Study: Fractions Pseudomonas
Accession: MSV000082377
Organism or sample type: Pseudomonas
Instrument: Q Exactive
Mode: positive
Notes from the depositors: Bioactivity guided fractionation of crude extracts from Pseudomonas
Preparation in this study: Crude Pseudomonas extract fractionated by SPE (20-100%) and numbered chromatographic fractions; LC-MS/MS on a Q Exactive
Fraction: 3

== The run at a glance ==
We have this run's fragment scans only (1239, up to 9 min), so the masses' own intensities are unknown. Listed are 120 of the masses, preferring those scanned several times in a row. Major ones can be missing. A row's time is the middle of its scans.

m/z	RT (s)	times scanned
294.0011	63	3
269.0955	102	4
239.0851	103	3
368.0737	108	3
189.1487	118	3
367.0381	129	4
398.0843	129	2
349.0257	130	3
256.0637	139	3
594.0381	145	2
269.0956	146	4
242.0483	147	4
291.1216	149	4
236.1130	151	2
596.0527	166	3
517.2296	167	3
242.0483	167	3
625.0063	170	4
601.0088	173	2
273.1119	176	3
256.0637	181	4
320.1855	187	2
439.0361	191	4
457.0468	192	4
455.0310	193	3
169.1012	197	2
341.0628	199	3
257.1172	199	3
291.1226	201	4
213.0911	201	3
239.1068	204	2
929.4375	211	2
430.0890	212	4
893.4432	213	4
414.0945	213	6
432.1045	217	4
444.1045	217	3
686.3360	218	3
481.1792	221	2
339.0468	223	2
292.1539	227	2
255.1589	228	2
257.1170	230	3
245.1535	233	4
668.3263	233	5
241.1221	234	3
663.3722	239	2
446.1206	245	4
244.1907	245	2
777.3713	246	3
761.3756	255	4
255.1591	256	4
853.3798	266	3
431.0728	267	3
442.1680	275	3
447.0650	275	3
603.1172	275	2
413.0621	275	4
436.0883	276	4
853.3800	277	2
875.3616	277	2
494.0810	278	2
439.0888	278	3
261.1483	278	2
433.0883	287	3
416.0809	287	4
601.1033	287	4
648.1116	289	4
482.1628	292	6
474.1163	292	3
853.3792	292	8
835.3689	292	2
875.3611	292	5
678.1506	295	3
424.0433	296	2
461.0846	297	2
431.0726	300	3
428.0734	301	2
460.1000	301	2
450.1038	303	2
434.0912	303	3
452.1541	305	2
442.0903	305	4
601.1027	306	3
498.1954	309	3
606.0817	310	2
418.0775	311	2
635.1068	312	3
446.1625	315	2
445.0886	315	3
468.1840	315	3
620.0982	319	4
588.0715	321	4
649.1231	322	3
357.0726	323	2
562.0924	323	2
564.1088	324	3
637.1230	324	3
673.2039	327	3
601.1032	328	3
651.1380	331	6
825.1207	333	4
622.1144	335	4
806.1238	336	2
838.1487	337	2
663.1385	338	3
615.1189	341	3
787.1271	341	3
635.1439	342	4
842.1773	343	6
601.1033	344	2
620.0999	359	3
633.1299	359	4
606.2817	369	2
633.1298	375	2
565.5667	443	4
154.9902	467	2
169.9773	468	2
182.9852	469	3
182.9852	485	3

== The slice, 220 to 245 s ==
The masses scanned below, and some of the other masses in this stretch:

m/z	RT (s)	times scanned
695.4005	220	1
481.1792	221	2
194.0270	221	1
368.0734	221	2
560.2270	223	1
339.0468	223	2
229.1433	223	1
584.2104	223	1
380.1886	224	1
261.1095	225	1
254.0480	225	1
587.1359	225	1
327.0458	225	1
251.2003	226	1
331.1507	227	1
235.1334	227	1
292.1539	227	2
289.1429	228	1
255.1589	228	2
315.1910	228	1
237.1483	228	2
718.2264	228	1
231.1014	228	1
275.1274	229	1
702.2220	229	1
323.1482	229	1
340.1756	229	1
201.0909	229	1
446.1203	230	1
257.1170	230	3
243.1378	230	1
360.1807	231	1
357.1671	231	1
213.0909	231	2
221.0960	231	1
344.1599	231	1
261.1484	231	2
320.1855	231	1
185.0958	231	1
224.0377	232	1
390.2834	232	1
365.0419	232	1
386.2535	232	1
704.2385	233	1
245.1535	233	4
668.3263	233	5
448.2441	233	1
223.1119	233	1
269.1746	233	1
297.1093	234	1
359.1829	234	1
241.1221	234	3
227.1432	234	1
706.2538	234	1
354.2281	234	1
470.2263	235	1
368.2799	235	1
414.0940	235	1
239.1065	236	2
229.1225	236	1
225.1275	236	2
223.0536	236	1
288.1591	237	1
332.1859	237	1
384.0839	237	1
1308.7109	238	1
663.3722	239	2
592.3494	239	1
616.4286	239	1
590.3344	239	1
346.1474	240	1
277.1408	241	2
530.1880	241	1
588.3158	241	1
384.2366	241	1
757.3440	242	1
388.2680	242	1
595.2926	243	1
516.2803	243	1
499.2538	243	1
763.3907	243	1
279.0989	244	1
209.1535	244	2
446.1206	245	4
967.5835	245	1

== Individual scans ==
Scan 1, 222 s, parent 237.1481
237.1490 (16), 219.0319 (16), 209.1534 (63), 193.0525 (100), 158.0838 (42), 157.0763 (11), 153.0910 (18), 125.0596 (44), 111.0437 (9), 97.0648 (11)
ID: Ion formula probably C14H21O3+.

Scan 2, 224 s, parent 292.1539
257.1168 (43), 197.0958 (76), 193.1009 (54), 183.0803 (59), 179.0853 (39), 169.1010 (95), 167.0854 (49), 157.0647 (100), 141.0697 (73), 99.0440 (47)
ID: Composition C16H22NO4+; not identified further.
Assigned peaks: 99.0440 = C5H7O2+ | 141.0697 = C11H9+ | 157.0647 = C11H9O+ | 167.0854 = C13H11+ | 169.1010 = C13H13+ | 179.0853 = C14H11+ | 183.0803 = C13H11O+ | 193.1009 = C15H13+ | 197.0958 = C14H13O+ | 257.1168 = C16H17O3+ loss of H2O + NH3

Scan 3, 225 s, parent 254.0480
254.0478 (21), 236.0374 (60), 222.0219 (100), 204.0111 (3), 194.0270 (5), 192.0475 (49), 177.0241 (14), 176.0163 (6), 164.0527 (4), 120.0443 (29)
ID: Ion C11H12NO4S+, likely [M+H]+ of C11H11NO4S; structure open.
Assigned peaks: 120.0443 = C7H6NO+ | 164.0527 = C9H10NS+ loss of C2H2O4 | 176.0163 = C9H6NOS+ loss of C2H6O3 | 177.0241 = C9H7NOS+• | 192.0475 = C10H10NOS+ loss of CH2O3 | 194.0270 = C9H8NO2S+ loss of C2H4O2 | 222.0219 = C10H8NO3S+ loss of CH4O | 236.0374 = C11H10NO3S+ loss of H2O | 254.0478 = precursor

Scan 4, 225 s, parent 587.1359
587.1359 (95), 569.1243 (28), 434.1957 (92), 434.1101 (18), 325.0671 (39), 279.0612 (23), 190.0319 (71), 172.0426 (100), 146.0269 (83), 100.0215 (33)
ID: Precursor loses H2O to 569.1243. Tentative formulas, best first: C24H31N2O11S2+ 0.10. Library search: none.

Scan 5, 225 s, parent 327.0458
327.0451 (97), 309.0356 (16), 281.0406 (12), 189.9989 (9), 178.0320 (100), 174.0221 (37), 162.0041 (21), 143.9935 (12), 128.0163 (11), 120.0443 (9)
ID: Tentatively O=C(NC(CS)C(=O)O)C1CSC(c2ccccc2O)=N1 or a related isomer (C13H14N2O4S2, [M+H]+).
Candidates for C13H14N2O4S2 [M+H]+, with the chance of each: O=C(NC(CS)C(=O)O)C1CSC(c2ccccc2O)=N1: 37% | none of these: 63%
Assigned peaks: 120.0443 = C7H6NO+ | 128.0163 = C5H6NOS+ | 143.9935 = C5H6NS2+ | 162.0041 = C5H8NOS2+ | 174.0221 = C6H8NO3S+ | 178.0320 = C9H8NOS+ | 189.9989 = C6H8NO2S2+ | 281.0406 = C12H13N2O2S2+ loss of CH2O2 | 309.0356 = C13H13N2O3S2+ loss of H2O | 327.0451 = precursor

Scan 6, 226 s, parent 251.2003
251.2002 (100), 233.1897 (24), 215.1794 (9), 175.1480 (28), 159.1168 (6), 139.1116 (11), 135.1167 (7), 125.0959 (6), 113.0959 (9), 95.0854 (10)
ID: Ion C16H27O2+, likely [M+H]+ of C16H26O2; structure open.
Assigned peaks: 95.0854 = C7H11+ | 113.0959 = C7H13O+ | 125.0959 = C8H13O+ | 135.1167 = C10H15+ | 139.1116 = C9H15O+ | 175.1480 = C13H19+ loss of C3H8O2 | 215.1794 = C16H23+ loss of 2 H2O | 233.1897 = C16H25O+ loss of H2O | 251.2002 = precursor

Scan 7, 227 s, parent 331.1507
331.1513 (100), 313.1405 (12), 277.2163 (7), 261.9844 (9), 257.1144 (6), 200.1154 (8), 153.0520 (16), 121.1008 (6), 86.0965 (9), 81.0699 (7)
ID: Precursor loses H2O to 313.1405. Low-mass fragments fit 121.1008 C9H13+, 86.0965 C5H12N+, 81.0699 C6H9+. Often a marker: 86.0965 (leucine or isoleucine immonium); isomers are possible. No confident formula. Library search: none.

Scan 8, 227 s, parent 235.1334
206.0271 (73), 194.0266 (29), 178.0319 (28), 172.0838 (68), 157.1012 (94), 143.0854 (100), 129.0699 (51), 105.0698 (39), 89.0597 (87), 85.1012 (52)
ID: Ion formula probably C14H19O3+.
Assigned peaks: 85.1012 = C6H13+ | 105.0698 = C8H9+ | 129.0699 = C10H9+ | 143.0854 = C11H11+ loss of C3H8O3 | 157.1012 = C12H13+ loss of C2H6O3

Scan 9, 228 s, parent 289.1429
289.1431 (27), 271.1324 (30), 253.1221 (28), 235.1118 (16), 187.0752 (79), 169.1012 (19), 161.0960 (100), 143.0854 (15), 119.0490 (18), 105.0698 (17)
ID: Composition C17H21O4+; not identified further.
Assigned peaks: 105.0698 = C8H9+ | 119.0490 = C8H7O+ | 143.0854 = C11H11+ | 161.0960 = C11H13O+ | 169.1012 = C13H13+ | 187.0752 = C12H11O2+ | 235.1118 = C17H15O+ loss of 3 H2O | 253.1221 = C17H17O2+ loss of 2 H2O | 271.1324 = C17H19O3+ loss of H2O | 289.1431 = precursor

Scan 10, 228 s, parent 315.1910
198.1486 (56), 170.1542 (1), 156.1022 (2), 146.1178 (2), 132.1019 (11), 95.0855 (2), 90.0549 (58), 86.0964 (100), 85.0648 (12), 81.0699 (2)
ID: Ion C15H27N2O5+, likely [M+H]+ of C15H26N2O5; structure open.
Assigned peaks: 85.0648 = C5H9O+ | 86.0964 = C5H12N+ | 90.0549 = C3H8NO2+ | 132.1019 = C6H14NO2+ | 198.1486 = C11H20NO2+

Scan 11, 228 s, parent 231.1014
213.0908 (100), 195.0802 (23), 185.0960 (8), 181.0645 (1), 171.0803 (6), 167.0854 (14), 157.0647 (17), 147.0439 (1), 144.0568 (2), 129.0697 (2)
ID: Composition C14H15O3+; not identified further.
Assigned peaks: 157.0647 = C11H9O+ loss of C3H6O2 | 167.0854 = C13H11+ loss of CH2O2 + H2O | 171.0803 = C12H11O+ loss of C2H4O2 | 185.0960 = C13H13O+ loss of CH2O2 | 195.0802 = C14H11O+ loss of 2 H2O | 213.0908 = C14H13O2+ loss of H2O

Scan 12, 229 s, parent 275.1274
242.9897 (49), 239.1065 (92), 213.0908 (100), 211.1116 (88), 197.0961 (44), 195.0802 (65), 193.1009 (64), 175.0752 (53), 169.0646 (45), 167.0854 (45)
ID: Composition C16H19O4+; not identified further.
Assigned peaks: 167.0854 = C13H11+ | 169.0646 = C12H9O+ | 175.0752 = C11H11O2+ | 193.1009 = C15H13+ | 195.0802 = C14H11O+ | 197.0961 = C14H13O+ loss of C2H6O3 | 211.1116 = C15H15O+ loss of CH2O2 + H2O | 213.0908 = C14H13O2+ loss of C2H6O2 | 239.1065 = C16H15O2+ loss of 2 H2O

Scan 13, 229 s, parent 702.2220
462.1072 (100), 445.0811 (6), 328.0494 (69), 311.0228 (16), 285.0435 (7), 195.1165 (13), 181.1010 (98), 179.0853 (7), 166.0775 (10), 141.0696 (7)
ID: Low-mass fragments fit 141.0696 C11H9+. Tentative formulas, best first: C34H40NO13S+ 0.41; C30H40NO18+ 0.25. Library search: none.

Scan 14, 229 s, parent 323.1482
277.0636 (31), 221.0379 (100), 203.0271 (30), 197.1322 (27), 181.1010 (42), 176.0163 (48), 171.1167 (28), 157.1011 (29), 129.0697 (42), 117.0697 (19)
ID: Ion formula probably C17H23O6+. Likely class: Prenol lipids.
Assigned peaks: 117.0697 = C9H9+ | 129.0697 = C10H9+ | 157.1011 = C12H13+ | 171.1167 = C13H15+ | 181.1010 = C14H13+ | 197.1322 = C15H17+

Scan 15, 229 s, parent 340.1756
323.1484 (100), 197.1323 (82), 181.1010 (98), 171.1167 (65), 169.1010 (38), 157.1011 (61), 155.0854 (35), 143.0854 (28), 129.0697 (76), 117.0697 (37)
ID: Ion C17H26NO6+, likely [M+NH4]+ of C17H22O6; structure open.
Assigned peaks: 117.0697 = C9H9+ | 129.0697 = C10H9+ | 143.0854 = C11H11+ | 155.0854 = C12H11+ | 157.1011 = C12H13+ | 169.1010 = C13H13+ | 171.1167 = C13H15+ | 181.1010 = C14H13+ | 197.1323 = C15H17+ | 323.1484 = C17H23O6+ loss of NH3

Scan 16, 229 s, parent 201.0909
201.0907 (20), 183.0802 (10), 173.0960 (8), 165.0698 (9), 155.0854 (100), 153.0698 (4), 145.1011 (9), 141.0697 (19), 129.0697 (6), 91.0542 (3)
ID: Composition C13H13O2+; not identified further.
Assigned peaks: 129.0697 = C10H9+ loss of C3H4O2 | 141.0697 = C11H9+ loss of C2H4O2 | 145.1011 = C11H13+ loss of C2O2 | 153.0698 = C12H9+ loss of CH4O2 | 155.0854 = C12H11+ loss of CH2O2 | 165.0698 = C13H9+ loss of 2 H2O | 173.0960 = C12H13O+ loss of CO | 183.0802 = C13H11O+ loss of H2O | 201.0907 = precursor

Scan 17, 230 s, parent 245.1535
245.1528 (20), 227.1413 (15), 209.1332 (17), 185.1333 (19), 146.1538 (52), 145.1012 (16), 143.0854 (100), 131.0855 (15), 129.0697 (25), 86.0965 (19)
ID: Precursor loses 2 H2O to 209.1332, C2H4O2 to 185.1333. Low-mass fragments fit 145.1012 C11H13+, 143.0854 C11H11+, 131.0855 C10H11+, 129.0697 C10H9+, 86.0965 C5H12N+. Often a marker: 86.0965 (leucine or isoleucine immonium); isomers are possible. No confident formula. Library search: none.

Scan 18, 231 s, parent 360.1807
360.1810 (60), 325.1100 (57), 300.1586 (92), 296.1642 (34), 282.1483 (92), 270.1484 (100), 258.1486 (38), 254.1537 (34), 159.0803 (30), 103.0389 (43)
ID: Ion C20H26NO5+, likely [M+H]+ of C20H25NO5; structure open.
Assigned peaks: 103.0389 = C4H7O3+ | 159.0803 = C11H11O+ | 254.1537 = C17H20NO+ | 258.1486 = C16H20NO2+ | 270.1484 = C17H20NO2+ loss of C3H6O3 | 282.1483 = C18H20NO2+ loss of C2H6O3 | 296.1642 = C19H22NO2+ loss of CH2O2 + H2O | 300.1586 = C18H22NO3+ loss of C2H4O2 | 360.1810 = precursor

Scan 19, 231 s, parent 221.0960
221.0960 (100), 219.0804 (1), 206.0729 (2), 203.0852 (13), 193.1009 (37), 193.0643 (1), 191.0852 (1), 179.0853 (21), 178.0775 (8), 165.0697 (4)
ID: Composition C16H13O+; not identified further.
Assigned peaks: 165.0697 = C13H9+ loss of C3H4O | 178.0775 = C14H10+• | 179.0853 = C14H11+ loss of C2H2O | 193.1009 = C15H13+ loss of CO | 203.0852 = C16H11+ loss of H2O | 221.0960 = precursor

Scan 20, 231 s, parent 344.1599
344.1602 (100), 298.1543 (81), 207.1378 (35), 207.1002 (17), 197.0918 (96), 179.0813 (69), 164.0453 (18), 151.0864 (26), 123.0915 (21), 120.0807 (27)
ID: Ion C18H22N3O4+, likely [M+H]+ of C18H21N3O4; structure open.
Candidates for C18H21N3O4 [M+H]+, with the chance of each: CC(C)Cc1ncc(C(=O)NC(Cc2ccccc2)C(=O)O)[nH]c1=O (in silico): 19% | none of these: 81%
Assigned peaks: 120.0807 = C8H10N+ | 123.0915 = C7H11N2+ | 151.0864 = C8H11N2O+ | 164.0453 = C7H6N3O2+ | 179.0813 = C9H11N2O2+ | 197.0918 = C9H13N2O3+ | 207.1002 = C10H13N3O2+• | 207.1378 = C13H19O2+ | 298.1543 = C17H20N3O2+ loss of CH2O2 | 344.1602 = precursor

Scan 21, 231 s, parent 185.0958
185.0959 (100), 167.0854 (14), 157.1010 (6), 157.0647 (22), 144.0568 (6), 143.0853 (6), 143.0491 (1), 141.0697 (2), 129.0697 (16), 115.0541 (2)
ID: Composition C13H13O+; not identified further.
Assigned peaks: 115.0541 = C9H7+ loss of C4H6O | 129.0697 = C10H9+ loss of C3H4O | 141.0697 = C11H9+ loss of C2H4O | 143.0491 = C10H7O+ loss of C3H6 | 143.0853 = C11H11+ loss of C2H2O | 144.0568 = C10H8O+• | 157.0647 = C11H9O+ loss of C2H4 | 157.1010 = C12H13+ loss of CO | 167.0854 = C13H11+ loss of H2O | 185.0959 = precursor

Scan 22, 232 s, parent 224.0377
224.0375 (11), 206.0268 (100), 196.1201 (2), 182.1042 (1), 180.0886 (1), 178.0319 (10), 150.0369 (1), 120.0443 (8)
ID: Ion C10H10NO3S+, likely [M+H]+ of C10H9NO3S; structure open.
Candidates for C10H9NO3S [M+H]+, with the chance of each: Dihydroaeruginoic acid, O=C(O)C1CSC(c2ccccc2O)=N1: 13% | none of these: 87%
Assigned peaks: 120.0443 = C7H6NO+ | 178.0319 = C9H8NOS+ loss of CH2O2 | 206.0268 = C10H8NO2S+ loss of H2O | 224.0375 = precursor

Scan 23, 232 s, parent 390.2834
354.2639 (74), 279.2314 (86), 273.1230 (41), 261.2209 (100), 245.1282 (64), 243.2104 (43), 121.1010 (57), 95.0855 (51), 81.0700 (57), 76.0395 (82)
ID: Ion C20H40NO6+, likely [M+H]+ of C20H39NO6; structure open.
Candidates for C20H39NO6 [M+H]+, with the chance of each: O=C(O)CNC(=O)CCCCCCCC(O)C(O)CCCCCCCCO (in silico): 12% | none of these: 88%
Assigned peaks: 76.0395 = C2H6NO2+ | 81.0700 = C6H9+ | 95.0855 = C7H11+ | 121.1010 = C9H13+ | 243.2104 = C18H27+ | 261.2209 = C18H29O+ | 279.2314 = C18H31O2+ | 354.2639 = C20H36NO4+ loss of 2 H2O

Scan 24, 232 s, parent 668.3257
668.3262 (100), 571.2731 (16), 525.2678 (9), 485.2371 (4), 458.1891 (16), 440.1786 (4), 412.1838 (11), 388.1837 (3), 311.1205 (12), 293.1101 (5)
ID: Ion C32H47N5NaO9+, likely [M+Na]+ of C32H47N5O9; structure open. Likely class: Polypeptides.
Assigned peaks: 525.2678 = C26H38N4NaO6+ | 571.2731 = C27H40N4NaO8+ loss of C5H7NO | 668.3262 = precursor

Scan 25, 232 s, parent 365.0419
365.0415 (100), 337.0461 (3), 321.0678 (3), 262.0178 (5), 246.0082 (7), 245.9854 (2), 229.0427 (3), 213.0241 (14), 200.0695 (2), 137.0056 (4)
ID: Precursor loses CO to 337.0461. No confident formula. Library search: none.

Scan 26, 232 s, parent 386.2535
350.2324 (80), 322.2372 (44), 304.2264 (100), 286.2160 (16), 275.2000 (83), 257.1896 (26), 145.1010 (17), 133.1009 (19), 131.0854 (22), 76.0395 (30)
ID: Ion C20H36NO6+, likely [M+H]+ of C20H35NO6; structure open.
Assigned peaks: 76.0395 = C2H6NO2+ | 131.0854 = C10H11+ | 133.1009 = C10H13+ | 145.1010 = C11H13+ | 257.1896 = C18H25O+ | 275.2000 = C18H27O2+ | 286.2160 = C19H28NO+ | 304.2264 = C19H30NO2+ | 322.2372 = C19H32NO3+ loss of CH2O2 + H2O | 350.2324 = C20H32NO4+ loss of 2 H2O

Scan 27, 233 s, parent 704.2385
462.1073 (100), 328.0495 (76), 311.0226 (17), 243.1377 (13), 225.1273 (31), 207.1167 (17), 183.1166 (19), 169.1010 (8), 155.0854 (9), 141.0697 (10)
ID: Tentative formulas, best first: C30H42NO18+ 0.83. The first would be C30H38O18 as [M+NH4]+. Under C30H42NO18+: assigned ions: 462.1073 C14H24NO16+, 328.0495 C9H14NO12+, 243.1377 C16H19O2+, 225.1273 C16H17O+, 207.1167 C16H15+, 183.1166 C14H15+, 169.1010 C13H13+, 155.0854 C12H11+, 141.0697 C11H9+. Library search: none.

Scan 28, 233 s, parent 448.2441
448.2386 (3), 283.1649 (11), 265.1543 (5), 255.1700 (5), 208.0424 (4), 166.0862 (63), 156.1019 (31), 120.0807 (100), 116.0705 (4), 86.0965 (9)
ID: Ion C23H34N3O6+, likely [M+H]+ of C23H33N3O6; structure open.
Assigned peaks: 86.0965 = C5H12N+ | 120.0807 = C8H10N+ | 156.1019 = C8H14NO2+ | 166.0862 = C9H12NO2+ | 255.1700 = C13H23N2O3+ | 265.1543 = C14H21N2O3+ | 283.1649 = C14H23N2O4+

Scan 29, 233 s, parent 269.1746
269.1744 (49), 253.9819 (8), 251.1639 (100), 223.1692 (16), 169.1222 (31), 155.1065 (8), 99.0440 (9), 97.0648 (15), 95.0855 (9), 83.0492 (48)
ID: Composition C15H25O4+; not identified further.
Assigned peaks: 83.0492 = C5H7O+ | 95.0855 = C7H11+ | 97.0648 = C6H9O+ | 99.0440 = C5H7O2+ | 155.1065 = C9H15O2+ | 169.1222 = C10H17O2+ | 223.1692 = C14H23O2+ loss of CH2O2 | 251.1639 = C15H23O3+ loss of H2O | 269.1744 = precursor

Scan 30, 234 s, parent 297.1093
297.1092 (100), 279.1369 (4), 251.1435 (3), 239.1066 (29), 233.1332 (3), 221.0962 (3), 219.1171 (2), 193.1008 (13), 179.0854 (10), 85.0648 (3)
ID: Composition C16H18NaO4+; not identified further. Another ion of the same compound would help confirm this.
Assigned peaks: 85.0648 = C5H9O+ | 179.0854 = C14H11+ | 193.1008 = C15H13+ | 221.0962 = C16H13O+ | 239.1066 = C16H15O2+ | 297.1092 = precursor

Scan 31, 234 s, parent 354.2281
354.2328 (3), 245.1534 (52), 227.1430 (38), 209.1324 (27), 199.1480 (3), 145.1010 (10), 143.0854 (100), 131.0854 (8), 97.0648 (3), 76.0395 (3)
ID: Ion formula probably C19H32NO5+. The call may need more than this one scan.
Assigned peaks: 131.0854 = C10H11+ | 143.0854 = C11H11+ | 145.1010 = C11H13+ | 209.1324 = C16H17+ | 227.1430 = C16H19O+ | 245.1534 = C16H21O2+

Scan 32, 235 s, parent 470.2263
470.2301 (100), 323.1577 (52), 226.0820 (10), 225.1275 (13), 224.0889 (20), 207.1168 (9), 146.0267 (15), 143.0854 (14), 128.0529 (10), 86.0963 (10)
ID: Comes out with scan 28, and together they fit one molecule, C23H33N3O6, as [M+H]+ there and [M+Na]+ here. From this scan alone: Low-mass fragments fit 143.0854 C11H11+, 86.0963 C5H12N+. Often a marker: 86.0963 (leucine or isoleucine immonium); isomers are possible. No confident formula. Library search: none.

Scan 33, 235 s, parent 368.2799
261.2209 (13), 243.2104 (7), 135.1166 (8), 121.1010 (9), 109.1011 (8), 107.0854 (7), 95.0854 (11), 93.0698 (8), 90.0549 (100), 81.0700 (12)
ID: Composition C21H38NO4+; not identified further. Likely class: Carboxylic acids and derivatives.
Assigned peaks: 81.0700 = C6H9+ | 90.0549 = C3H8NO2+ | 93.0698 = C7H9+ | 95.0854 = C7H11+ | 107.0854 = C8H11+ | 109.1011 = C8H13+ | 121.1010 = C9H13+ | 135.1166 = C10H15+ | 243.2104 = C18H27+ | 261.2209 = C18H29O+

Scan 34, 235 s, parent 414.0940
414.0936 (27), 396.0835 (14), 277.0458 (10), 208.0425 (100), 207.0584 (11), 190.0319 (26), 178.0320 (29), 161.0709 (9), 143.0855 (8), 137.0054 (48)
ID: Ion C20H20N3O3S2+, likely [M+H]+ of C20H19N3O3S2; structure open.
Assigned peaks: 137.0054 = C7H5OS+ | 143.0855 = C11H11+ | 161.0709 = C9H9N2O+ | 178.0320 = C9H8NOS+ | 190.0319 = C10H8NOS+ | 207.0584 = C10H11N2OS+ | 208.0425 = C10H10NO2S+ | 277.0458 = C13H13N2OS2+ | 396.0835 = C20H18N3O2S2+ loss of H2O | 414.0936 = precursor

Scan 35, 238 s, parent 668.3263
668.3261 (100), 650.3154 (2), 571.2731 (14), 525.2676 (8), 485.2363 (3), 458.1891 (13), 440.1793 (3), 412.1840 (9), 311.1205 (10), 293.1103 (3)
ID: Ion C32H47N5NaO9+, likely [M+Na]+ of C32H47N5O9; structure open. Likely class: Polypeptides.
Assigned peaks: 485.2363 = C23H34N4NaO6+ | 525.2676 = C26H38N4NaO6+ | 650.3154 = C32H45N5NaO8+ loss of H2O | 668.3261 = precursor

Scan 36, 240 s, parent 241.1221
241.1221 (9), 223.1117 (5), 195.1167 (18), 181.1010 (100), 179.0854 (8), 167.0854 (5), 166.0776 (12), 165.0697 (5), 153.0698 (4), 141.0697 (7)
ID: Composition C16H17O2+; not identified further.
Assigned peaks: 141.0697 = C11H9+ | 153.0698 = C12H9+ loss of C4H8O2 | 165.0697 = C13H9+ loss of C3H8O2 | 166.0776 = C13H10+• | 167.0854 = C13H11+ loss of C3H6O2 | 179.0854 = C14H11+ loss of C2H6O2 | 181.1010 = C14H13+ loss of C2H4O2 | 195.1167 = C15H15+ loss of CH2O2 | 223.1117 = C16H15O+ loss of H2O | 241.1221 = precursor

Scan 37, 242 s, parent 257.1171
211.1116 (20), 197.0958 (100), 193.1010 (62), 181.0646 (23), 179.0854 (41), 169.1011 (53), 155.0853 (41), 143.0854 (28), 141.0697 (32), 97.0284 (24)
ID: Composition C16H17O3+; not identified further.
Assigned peaks: 97.0284 = C5H5O2+ | 141.0697 = C11H9+ | 143.0854 = C11H11+ | 155.0853 = C12H11+ | 169.1011 = C13H13+ loss of C3H4O3 | 179.0854 = C14H11+ loss of C2H6O3 | 181.0646 = C13H9O+ loss of C3H8O2 | 193.1010 = C15H13+ loss of CH2O2 + H2O | 197.0958 = C14H13O+ loss of C2H4O2 | 211.1116 = C15H15O+ loss of CH2O2

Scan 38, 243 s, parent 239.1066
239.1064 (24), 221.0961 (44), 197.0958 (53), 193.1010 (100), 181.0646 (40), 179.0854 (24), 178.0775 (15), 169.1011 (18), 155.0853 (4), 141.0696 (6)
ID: Composition C16H15O2+; not identified further.
Assigned peaks: 141.0696 = C11H9+ loss of C5H6O2 | 169.1011 = C13H13+ loss of C3H2O2 | 178.0775 = C14H10+• | 179.0854 = C14H11+ loss of C2H4O2 | 181.0646 = C13H9O+ loss of C3H6O | 193.1010 = C15H13+ loss of CH2O2 | 197.0958 = C14H13O+ loss of C2H2O | 221.0961 = C16H13O+ loss of H2O | 239.1064 = precursor

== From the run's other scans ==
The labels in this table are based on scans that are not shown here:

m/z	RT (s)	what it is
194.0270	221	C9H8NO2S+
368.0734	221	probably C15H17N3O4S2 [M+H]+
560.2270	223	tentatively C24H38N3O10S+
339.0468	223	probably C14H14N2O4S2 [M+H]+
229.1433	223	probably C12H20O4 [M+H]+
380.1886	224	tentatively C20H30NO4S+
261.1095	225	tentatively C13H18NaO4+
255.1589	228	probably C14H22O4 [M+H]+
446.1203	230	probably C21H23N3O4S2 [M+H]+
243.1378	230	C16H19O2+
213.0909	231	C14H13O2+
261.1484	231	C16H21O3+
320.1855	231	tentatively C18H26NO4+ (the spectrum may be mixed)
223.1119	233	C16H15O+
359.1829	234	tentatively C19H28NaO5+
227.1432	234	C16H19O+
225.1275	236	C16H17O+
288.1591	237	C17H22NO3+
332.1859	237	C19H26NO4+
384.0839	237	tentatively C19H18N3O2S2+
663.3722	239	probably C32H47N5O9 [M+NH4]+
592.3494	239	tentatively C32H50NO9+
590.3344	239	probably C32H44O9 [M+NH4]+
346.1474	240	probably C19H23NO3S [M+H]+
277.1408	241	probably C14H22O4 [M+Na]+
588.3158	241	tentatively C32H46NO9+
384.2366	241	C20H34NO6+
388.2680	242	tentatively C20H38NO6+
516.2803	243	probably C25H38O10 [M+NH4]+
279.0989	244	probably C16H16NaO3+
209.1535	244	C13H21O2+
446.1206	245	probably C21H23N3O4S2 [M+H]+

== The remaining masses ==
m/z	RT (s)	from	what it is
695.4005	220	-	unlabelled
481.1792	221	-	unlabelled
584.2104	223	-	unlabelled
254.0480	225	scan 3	probably C11H11NO4S [M+H]+
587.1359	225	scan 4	unlabelled
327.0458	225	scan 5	tentatively O=C(NC(CS)C(=O)O)C1CSC(c2ccccc2O)=N1 or an isomer, C13H14N2O4S2 [M+H]+
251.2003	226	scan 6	probably C16H26O2 [M+H]+
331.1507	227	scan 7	unlabelled
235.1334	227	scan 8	tentatively C14H19O3+
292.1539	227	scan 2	C16H22NO4+
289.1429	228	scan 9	C17H21O4+
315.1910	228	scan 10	probably C15H26N2O5 [M+H]+
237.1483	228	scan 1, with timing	probably [M+H-H2O]+ of the molecule that gives 255.1589 (C14H22O4)
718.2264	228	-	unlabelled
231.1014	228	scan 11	C14H15O3+
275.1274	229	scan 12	C16H19O4+
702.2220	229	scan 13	unlabelled
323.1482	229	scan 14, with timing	probably [M+H]+ of the molecule that gives 340.1756 (C17H22O6)
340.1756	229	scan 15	probably C17H22O6 [M+NH4]+
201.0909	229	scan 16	C13H13O2+
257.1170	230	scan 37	C16H17O3+
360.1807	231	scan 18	probably C20H25NO5 [M+H]+
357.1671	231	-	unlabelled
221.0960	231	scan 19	C16H13O+
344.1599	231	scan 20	probably C18H21N3O4 [M+H]+
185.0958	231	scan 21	C13H13O+
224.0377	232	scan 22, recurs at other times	probably C10H9NO3S [M+H]+ (perhaps background, or a peak's tail)
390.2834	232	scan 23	probably C20H39NO6 [M+H]+
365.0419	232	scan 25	unlabelled
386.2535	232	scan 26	probably C20H35NO6 [M+H]+
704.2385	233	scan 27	unlabelled
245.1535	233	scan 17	unlabelled
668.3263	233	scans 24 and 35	probably C32H47N5O9 [M+Na]+
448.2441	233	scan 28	probably C23H33N3O6 [M+H]+
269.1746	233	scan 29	C15H25O4+
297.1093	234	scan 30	probably C16H18NaO4+
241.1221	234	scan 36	C16H17O2+
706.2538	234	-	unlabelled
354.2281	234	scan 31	tentatively C19H32NO5+
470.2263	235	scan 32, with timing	probably [M+Na]+ of the molecule that gives 448.2441 (C23H33N3O6)
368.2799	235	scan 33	C21H38NO4+
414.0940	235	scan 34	probably C20H19N3O3S2 [M+H]+
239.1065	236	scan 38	C16H15O2+
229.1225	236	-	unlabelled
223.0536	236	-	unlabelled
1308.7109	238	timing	probably [2M+NH4]+ of the molecule that gives 663.3722 (C32H47N5O9)
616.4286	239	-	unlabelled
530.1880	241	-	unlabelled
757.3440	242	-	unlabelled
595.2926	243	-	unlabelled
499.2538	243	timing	probably [M+H]+ of the molecule that gives 516.2803 (C25H38O10)
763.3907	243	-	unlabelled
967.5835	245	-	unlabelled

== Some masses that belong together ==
- At 228 s, 2 masses probably come from one molecule, C14H22O4: 255.1589 [M+H]+ and 237.1483 [M+H-H2O]+.
- At 229 s, 2 masses probably come from one molecule, C17H22O6: 340.1756 [M+NH4]+ and 323.1482 [M+H]+.
- At 233 s, 2 masses probably come from one molecule, C23H33N3O6: 448.2441 [M+H]+ and 470.2263 [M+Na]+.
- At 239 s, 2 masses probably come from one molecule, C32H47N5O9: 663.3722 [M+NH4]+ and 1308.7109 [2M+NH4]+.
- At 243 s, 2 masses probably come from one molecule, C25H38O10: 516.2803 [M+NH4]+ and 499.2538 [M+H]+.